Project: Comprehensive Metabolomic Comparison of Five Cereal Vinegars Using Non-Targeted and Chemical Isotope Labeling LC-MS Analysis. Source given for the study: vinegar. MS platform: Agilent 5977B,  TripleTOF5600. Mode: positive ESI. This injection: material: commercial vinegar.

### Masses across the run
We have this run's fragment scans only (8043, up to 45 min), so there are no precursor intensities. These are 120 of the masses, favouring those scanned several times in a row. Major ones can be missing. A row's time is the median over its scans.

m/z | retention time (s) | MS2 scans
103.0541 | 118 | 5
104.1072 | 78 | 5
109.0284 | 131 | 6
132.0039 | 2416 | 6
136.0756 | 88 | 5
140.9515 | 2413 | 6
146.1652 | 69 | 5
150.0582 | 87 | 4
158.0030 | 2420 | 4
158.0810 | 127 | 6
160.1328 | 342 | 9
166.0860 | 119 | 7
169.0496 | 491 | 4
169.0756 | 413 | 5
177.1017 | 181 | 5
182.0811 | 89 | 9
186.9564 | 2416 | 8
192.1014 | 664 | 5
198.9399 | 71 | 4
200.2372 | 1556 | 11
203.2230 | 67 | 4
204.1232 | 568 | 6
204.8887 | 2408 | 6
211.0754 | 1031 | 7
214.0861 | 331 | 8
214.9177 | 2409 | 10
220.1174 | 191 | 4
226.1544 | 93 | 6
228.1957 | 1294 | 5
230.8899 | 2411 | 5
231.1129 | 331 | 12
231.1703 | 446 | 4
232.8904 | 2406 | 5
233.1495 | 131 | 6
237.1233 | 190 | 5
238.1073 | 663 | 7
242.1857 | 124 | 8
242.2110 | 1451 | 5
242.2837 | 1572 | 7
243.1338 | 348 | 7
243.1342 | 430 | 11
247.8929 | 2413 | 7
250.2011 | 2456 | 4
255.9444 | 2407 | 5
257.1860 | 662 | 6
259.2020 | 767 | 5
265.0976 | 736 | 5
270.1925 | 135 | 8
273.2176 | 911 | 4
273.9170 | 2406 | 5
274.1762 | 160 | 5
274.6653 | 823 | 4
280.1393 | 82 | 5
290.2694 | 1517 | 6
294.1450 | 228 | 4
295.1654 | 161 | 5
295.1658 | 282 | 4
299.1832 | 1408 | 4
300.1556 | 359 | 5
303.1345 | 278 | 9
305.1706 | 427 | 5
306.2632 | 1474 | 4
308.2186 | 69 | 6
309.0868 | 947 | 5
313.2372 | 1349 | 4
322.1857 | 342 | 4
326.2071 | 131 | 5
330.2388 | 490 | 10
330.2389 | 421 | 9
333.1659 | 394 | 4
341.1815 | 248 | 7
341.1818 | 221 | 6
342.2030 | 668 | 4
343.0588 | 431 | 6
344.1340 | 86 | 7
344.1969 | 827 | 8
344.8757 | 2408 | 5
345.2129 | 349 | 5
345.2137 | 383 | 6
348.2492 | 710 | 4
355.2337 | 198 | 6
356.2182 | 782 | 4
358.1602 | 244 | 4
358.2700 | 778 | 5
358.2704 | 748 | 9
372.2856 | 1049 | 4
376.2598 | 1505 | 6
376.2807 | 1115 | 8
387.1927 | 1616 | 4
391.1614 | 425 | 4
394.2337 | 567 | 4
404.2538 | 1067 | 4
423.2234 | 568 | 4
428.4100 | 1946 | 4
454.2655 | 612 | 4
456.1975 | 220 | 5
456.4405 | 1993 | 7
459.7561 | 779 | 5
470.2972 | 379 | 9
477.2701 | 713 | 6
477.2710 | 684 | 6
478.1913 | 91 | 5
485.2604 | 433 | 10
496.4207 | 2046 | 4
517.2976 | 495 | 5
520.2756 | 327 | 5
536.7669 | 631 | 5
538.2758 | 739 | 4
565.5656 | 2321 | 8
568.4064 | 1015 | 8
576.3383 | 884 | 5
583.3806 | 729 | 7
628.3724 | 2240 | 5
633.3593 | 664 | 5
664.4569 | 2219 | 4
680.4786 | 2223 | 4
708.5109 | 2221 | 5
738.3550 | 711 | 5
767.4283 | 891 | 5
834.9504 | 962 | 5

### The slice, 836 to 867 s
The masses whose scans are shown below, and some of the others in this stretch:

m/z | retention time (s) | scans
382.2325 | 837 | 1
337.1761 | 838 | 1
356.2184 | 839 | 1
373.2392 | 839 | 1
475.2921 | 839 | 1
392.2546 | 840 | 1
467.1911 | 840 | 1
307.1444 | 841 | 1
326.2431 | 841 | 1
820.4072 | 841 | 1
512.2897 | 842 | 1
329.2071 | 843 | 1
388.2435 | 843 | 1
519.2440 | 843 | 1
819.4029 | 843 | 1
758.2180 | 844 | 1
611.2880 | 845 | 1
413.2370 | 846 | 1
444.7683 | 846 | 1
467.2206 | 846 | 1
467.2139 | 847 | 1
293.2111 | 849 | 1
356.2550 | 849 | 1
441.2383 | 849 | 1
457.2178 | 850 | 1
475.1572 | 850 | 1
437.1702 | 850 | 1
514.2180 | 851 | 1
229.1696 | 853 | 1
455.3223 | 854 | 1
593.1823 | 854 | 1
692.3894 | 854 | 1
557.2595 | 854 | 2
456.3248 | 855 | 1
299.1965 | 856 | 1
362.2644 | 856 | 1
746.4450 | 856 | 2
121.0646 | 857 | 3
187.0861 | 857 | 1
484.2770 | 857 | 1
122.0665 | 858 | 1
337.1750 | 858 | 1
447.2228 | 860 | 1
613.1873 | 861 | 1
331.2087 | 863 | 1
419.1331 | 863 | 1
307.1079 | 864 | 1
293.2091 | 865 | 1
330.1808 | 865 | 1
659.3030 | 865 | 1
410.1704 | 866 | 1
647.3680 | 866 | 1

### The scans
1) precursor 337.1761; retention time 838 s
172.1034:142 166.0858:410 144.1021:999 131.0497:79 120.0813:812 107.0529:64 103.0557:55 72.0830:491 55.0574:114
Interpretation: C17H25N2O5+; most likely C17H24N2O5 as [M+H]+. No structure assigned. Class: Carboxylic acids and derivatives.
Possible structures for C17H24N2O5 [M+H]+ (probability):
  CC(O)C(=O)NC(C(=O)NC(Cc1ccccc1)C(=O)O)C(C)C (in silico) (22%)
  something else (78%)
Assigned peaks:
  m/z 120.0813 C8H10N+
  m/z 131.0497 C9H7O+
  m/z 144.1021 C7H14NO2+
  m/z 166.0858 C9H12NO2+

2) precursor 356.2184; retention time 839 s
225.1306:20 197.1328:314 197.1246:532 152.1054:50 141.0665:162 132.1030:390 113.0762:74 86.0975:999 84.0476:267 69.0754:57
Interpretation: The ion is C17H30N3O5+.
Assigned peaks:
  m/z 86.0975 C5H12N+
  m/z 132.1030 C6H14NO2+
  m/z 141.0665 C6H9N2O2+
  m/z 197.1328 C15H17+

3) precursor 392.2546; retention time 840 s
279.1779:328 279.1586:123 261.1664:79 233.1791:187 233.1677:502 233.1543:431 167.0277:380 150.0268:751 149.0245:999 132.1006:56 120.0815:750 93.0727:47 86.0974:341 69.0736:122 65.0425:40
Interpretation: Ion formula probably C21H34N3O4+.
Possible structures for C21H33N3O4 [M+H]+ (probability):
  Ile-Phe-Ile, CCC(C)C(N)C(=O)NC(Cc1ccccc1)C(=O)NC(C(=O)O)C(C)CC (17%)
  Ile-Phe-Leu, CCC(C)C(N)C(=O)NC(Cc1ccccc1)C(=O)NC(CC(C)C)C(=O)O (9%)
  Leu-Phe-Ile, CCC(C)C(NC(=O)C(Cc1ccccc1)NC(=O)C(N)CC(C)C)C(=O)O (6%)
  Phe-Leu-Ile, CCC(C)C(NC(=O)C(CC(C)C)NC(=O)C(N)Cc1ccccc1)C(=O)O (5%)
  Leu-Phe-Leu, CC(C)CC(N)C(=O)NC(Cc1ccccc1)C(=O)NC(CC(C)C)C(=O)O (4%)
  something else (59%)
Assigned peaks:
  m/z 86.0974 C5H12N+
  m/z 120.0815 C8H10N+
  m/z 149.0245 C8H5O3+
  m/z 233.1543 C15H21O2+
  m/z 233.1791 C15H23NO+•
  m/z 279.1586 C16H23O4+

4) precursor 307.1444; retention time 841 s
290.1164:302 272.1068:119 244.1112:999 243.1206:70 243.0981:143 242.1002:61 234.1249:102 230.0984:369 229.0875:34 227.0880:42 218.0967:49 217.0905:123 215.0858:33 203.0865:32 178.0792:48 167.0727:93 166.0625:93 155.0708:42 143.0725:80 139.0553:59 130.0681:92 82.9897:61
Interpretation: C19H19N2O2+; most likely C19H18N2O2 as [M+H]+. No structure assigned. This scan alone may not settle the call.
Assigned peaks:
  m/z 139.0553 C11H7+
  m/z 244.1112 C18H14N+
  m/z 272.1068 C19H14NO+

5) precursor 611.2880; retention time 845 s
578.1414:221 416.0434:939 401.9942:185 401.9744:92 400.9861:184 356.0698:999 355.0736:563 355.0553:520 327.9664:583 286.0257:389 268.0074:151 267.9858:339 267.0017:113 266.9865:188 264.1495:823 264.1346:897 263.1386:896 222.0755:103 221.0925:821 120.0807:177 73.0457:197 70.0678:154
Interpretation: Fragments with one fitting formula: 120.0807 C8H10N+. Formula: undetermined. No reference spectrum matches.

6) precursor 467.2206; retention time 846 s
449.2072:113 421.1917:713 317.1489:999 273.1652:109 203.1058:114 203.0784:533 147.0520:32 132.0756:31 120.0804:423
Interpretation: [M+H]+ of C23H34N2O6S; a weak lead is COC(=O)C(CSC1CCCCO1)NC(=O)C(Cc1ccccc1)NC(=O)OC(C)(C)C or something close to it.
Assigned peaks:
  m/z 120.0804 C8H10N+
  m/z 273.1652 C21H21+
  m/z 317.1489 C17H21N2O4+
  m/z 421.1917 C22H31NO5S+•

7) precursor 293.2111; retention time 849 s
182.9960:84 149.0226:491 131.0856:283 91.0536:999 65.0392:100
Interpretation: C18H29O3+; most likely C18H28O3 as [M+H]+. No structure assigned.
Possible structures for C18H28O3 [M+H]+ (probability):
  benzyl 11-hydroxyundecanoate, O=C(CCCCCCCCCCO)OCc1ccccc1 (15%)
  3-methoxy-3,7-dimethyl-1-phenylmethoxyoct-6-en-2-ol, COC(C)(CCC=C(C)C)C(O)COCc1ccccc1 (8%)
  5-[(2S,5S)-5-methyloxan-2-yl]-1-phenylmethoxypentan-2-ol, CC1CCC(CCCC(O)COCc2ccccc2)OC1 (4%)
  something else (73%)
Assigned peaks:
  m/z 65.0392 C5H5+
  m/z 91.0536 C7H7+
  m/z 131.0856 C10H11+

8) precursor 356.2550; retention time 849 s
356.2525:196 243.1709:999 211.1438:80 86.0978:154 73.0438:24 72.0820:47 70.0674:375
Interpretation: C18H34N3O4+; most likely C18H33N3O4 as [M+H]+. No structure assigned.
Assigned peaks:
  m/z 211.1438 C11H19N2O2+
  m/z 243.1709 C12H23N2O3+
  m/z 356.2525 C18H34N3O4+ (precursor)

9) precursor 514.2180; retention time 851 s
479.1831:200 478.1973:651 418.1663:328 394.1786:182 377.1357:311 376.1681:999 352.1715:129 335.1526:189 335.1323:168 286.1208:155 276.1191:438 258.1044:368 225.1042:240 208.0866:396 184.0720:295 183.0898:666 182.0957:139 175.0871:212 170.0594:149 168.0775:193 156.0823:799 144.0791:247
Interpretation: Precursor loses H2O + NH3 to 479.1831, 2 H2O to 478.1973. Formula: undetermined. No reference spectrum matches.

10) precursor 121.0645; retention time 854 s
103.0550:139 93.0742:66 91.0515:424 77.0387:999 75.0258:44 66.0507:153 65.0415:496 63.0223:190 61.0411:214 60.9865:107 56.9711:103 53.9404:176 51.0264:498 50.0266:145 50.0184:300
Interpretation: Ion formula probably C8H9O+. The call may need more than this one scan. Some main peaks are unassigned, so the spectrum may be mixed.

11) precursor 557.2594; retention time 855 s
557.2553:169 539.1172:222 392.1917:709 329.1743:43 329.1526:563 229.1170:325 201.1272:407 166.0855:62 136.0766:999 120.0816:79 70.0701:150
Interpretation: C28H37N4O8+; most likely C28H36N4O8 as [M+H]+. No structure assigned.
Possible structures for C28H36N4O8 [M+H]+ (probability):
  CC(C)C(N)C(=O)NC(CCC(=O)O)C(=O)NC(Cc1ccc(O)cc1)C(=O)NC(Cc1ccccc1)C(=O)O (23%)
  something else (77%)
Assigned peaks:
  m/z 120.0816 C8H10N+
  m/z 136.0766 C8H10NO+
  m/z 201.1272 C14H17O+
  m/z 329.1743 C20H25O4+
  m/z 392.1917 C15H28N4O8+•
  m/z 557.2553 C28H37N4O8+ (precursor)

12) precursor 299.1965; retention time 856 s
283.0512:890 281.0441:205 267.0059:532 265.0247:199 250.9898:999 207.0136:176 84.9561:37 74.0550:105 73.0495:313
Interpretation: The ion is C15H27N2O4+. Another ion of the same compound would help confirm this. Some main peaks are unassigned, so the spectrum may be mixed.

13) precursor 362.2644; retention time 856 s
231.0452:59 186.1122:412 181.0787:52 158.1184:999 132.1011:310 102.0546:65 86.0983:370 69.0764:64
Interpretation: Fragments with one fitting formula: 158.1184 C8H16NO2+, 102.0546 C4H8NO2+. Formula: undetermined. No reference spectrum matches.

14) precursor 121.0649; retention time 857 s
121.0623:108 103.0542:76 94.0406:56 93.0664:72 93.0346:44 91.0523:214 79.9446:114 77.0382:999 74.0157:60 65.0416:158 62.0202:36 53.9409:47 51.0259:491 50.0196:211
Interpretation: Ion formula probably C8H9O+. The call may need more than this one scan.

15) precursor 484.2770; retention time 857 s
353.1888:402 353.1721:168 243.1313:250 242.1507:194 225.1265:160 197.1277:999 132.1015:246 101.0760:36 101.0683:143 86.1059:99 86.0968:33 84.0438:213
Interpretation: Ion formula probably C22H38N5O7+. This scan alone may not settle the call.
Assigned peaks:
  m/z 84.0438 C4H6NO+
  m/z 132.1015 C6H14NO2+
  m/z 225.1265 C14H15N3+•
  m/z 242.1507 C11H20N3O3+
  m/z 243.1313 C6H19N4O6+
  m/z 353.1721 C17H25N2O6+

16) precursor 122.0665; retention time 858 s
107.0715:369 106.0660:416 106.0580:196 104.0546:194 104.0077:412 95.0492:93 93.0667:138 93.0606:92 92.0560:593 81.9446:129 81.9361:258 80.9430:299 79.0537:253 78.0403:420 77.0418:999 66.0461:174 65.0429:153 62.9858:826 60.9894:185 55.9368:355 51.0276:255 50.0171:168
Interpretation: Precursor loses CH2O to 92.0560. Formula: undetermined. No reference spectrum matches.

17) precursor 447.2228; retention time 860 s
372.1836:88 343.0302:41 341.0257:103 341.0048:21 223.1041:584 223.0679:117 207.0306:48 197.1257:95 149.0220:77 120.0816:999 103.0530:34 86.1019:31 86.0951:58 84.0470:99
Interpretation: C22H31N4O6+; most likely C22H30N4O6 as [M+H]+. No structure assigned. Class: Polypeptides.
Assigned peaks:
  m/z 120.0816 C8H10N+
  m/z 197.1257 C5H17N4O4+
  m/z 223.0679 C5H11N4O6+
  m/z 223.1041 C6H15N4O5+

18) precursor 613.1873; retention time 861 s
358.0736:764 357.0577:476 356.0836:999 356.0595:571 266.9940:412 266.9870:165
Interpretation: Formula candidates: C26H33N2O15+, score 0.18. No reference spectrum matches.

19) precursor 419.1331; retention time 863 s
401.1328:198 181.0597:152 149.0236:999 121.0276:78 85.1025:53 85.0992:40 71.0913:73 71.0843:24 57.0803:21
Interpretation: Ion formula probably C21H23O9+.
Assigned peaks:
  m/z 121.0276 C7H5O2+
  m/z 149.0236 C8H5O3+

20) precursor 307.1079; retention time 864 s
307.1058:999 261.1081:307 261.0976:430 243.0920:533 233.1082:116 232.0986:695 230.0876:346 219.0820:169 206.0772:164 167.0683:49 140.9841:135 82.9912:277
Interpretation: Precursor loses CH2O2 + H2O to 243.0920, C2H2O3 to 233.1082. Formula: undetermined. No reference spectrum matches.

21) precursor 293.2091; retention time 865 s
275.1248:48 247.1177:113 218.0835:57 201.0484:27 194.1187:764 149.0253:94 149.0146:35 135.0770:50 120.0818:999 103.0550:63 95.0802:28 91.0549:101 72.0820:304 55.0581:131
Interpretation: Fragments with one fitting formula: 91.0549 C7H7+. Formula: undetermined. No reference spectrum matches.

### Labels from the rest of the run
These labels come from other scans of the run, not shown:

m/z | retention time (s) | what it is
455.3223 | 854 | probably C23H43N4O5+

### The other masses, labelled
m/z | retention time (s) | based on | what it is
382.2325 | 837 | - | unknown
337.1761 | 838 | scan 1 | probably C17H24N2O5 [M+H]+
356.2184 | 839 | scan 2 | C17H30N3O5+
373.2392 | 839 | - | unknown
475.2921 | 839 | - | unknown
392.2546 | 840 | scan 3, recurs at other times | tentatively C21H34N3O4+ (perhaps background, or a peak's tail)
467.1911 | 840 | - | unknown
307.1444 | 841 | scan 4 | probably C19H18N2O2 [M+H]+
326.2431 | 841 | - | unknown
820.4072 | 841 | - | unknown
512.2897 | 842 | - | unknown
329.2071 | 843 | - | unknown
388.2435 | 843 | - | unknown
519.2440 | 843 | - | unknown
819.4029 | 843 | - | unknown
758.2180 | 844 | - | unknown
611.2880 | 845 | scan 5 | unknown
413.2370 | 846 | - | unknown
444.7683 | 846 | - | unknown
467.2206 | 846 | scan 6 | tentatively COC(=O)C(CSC1CCCCO1)NC(=O)C(Cc1ccccc1)NC(=O)OC(C)(C)C or an isomer, C23H34N2O6S [M+H]+
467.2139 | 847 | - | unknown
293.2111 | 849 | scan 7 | probably C18H28O3 [M+H]+
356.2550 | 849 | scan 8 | probably C18H33N3O4 [M+H]+
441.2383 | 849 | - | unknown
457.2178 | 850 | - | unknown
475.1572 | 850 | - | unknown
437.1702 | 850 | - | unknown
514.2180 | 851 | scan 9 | unknown
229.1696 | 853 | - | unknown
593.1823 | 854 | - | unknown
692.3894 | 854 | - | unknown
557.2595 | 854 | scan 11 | probably C28H36N4O8 [M+H]+
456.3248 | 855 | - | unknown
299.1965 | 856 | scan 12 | probably C15H27N2O4+ (the spectrum may be mixed)
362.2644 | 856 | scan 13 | unknown
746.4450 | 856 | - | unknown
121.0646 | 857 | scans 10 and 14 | tentatively C8H9O+ (the spectrum may be mixed)
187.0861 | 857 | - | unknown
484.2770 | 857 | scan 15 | tentatively C22H38N5O7+
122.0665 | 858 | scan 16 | unknown
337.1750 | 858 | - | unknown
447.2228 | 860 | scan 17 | probably C22H30N4O6 [M+H]+
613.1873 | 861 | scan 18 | unknown
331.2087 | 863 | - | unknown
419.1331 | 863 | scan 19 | tentatively C21H23O9+
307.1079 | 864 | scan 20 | unknown
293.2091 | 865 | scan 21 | unknown
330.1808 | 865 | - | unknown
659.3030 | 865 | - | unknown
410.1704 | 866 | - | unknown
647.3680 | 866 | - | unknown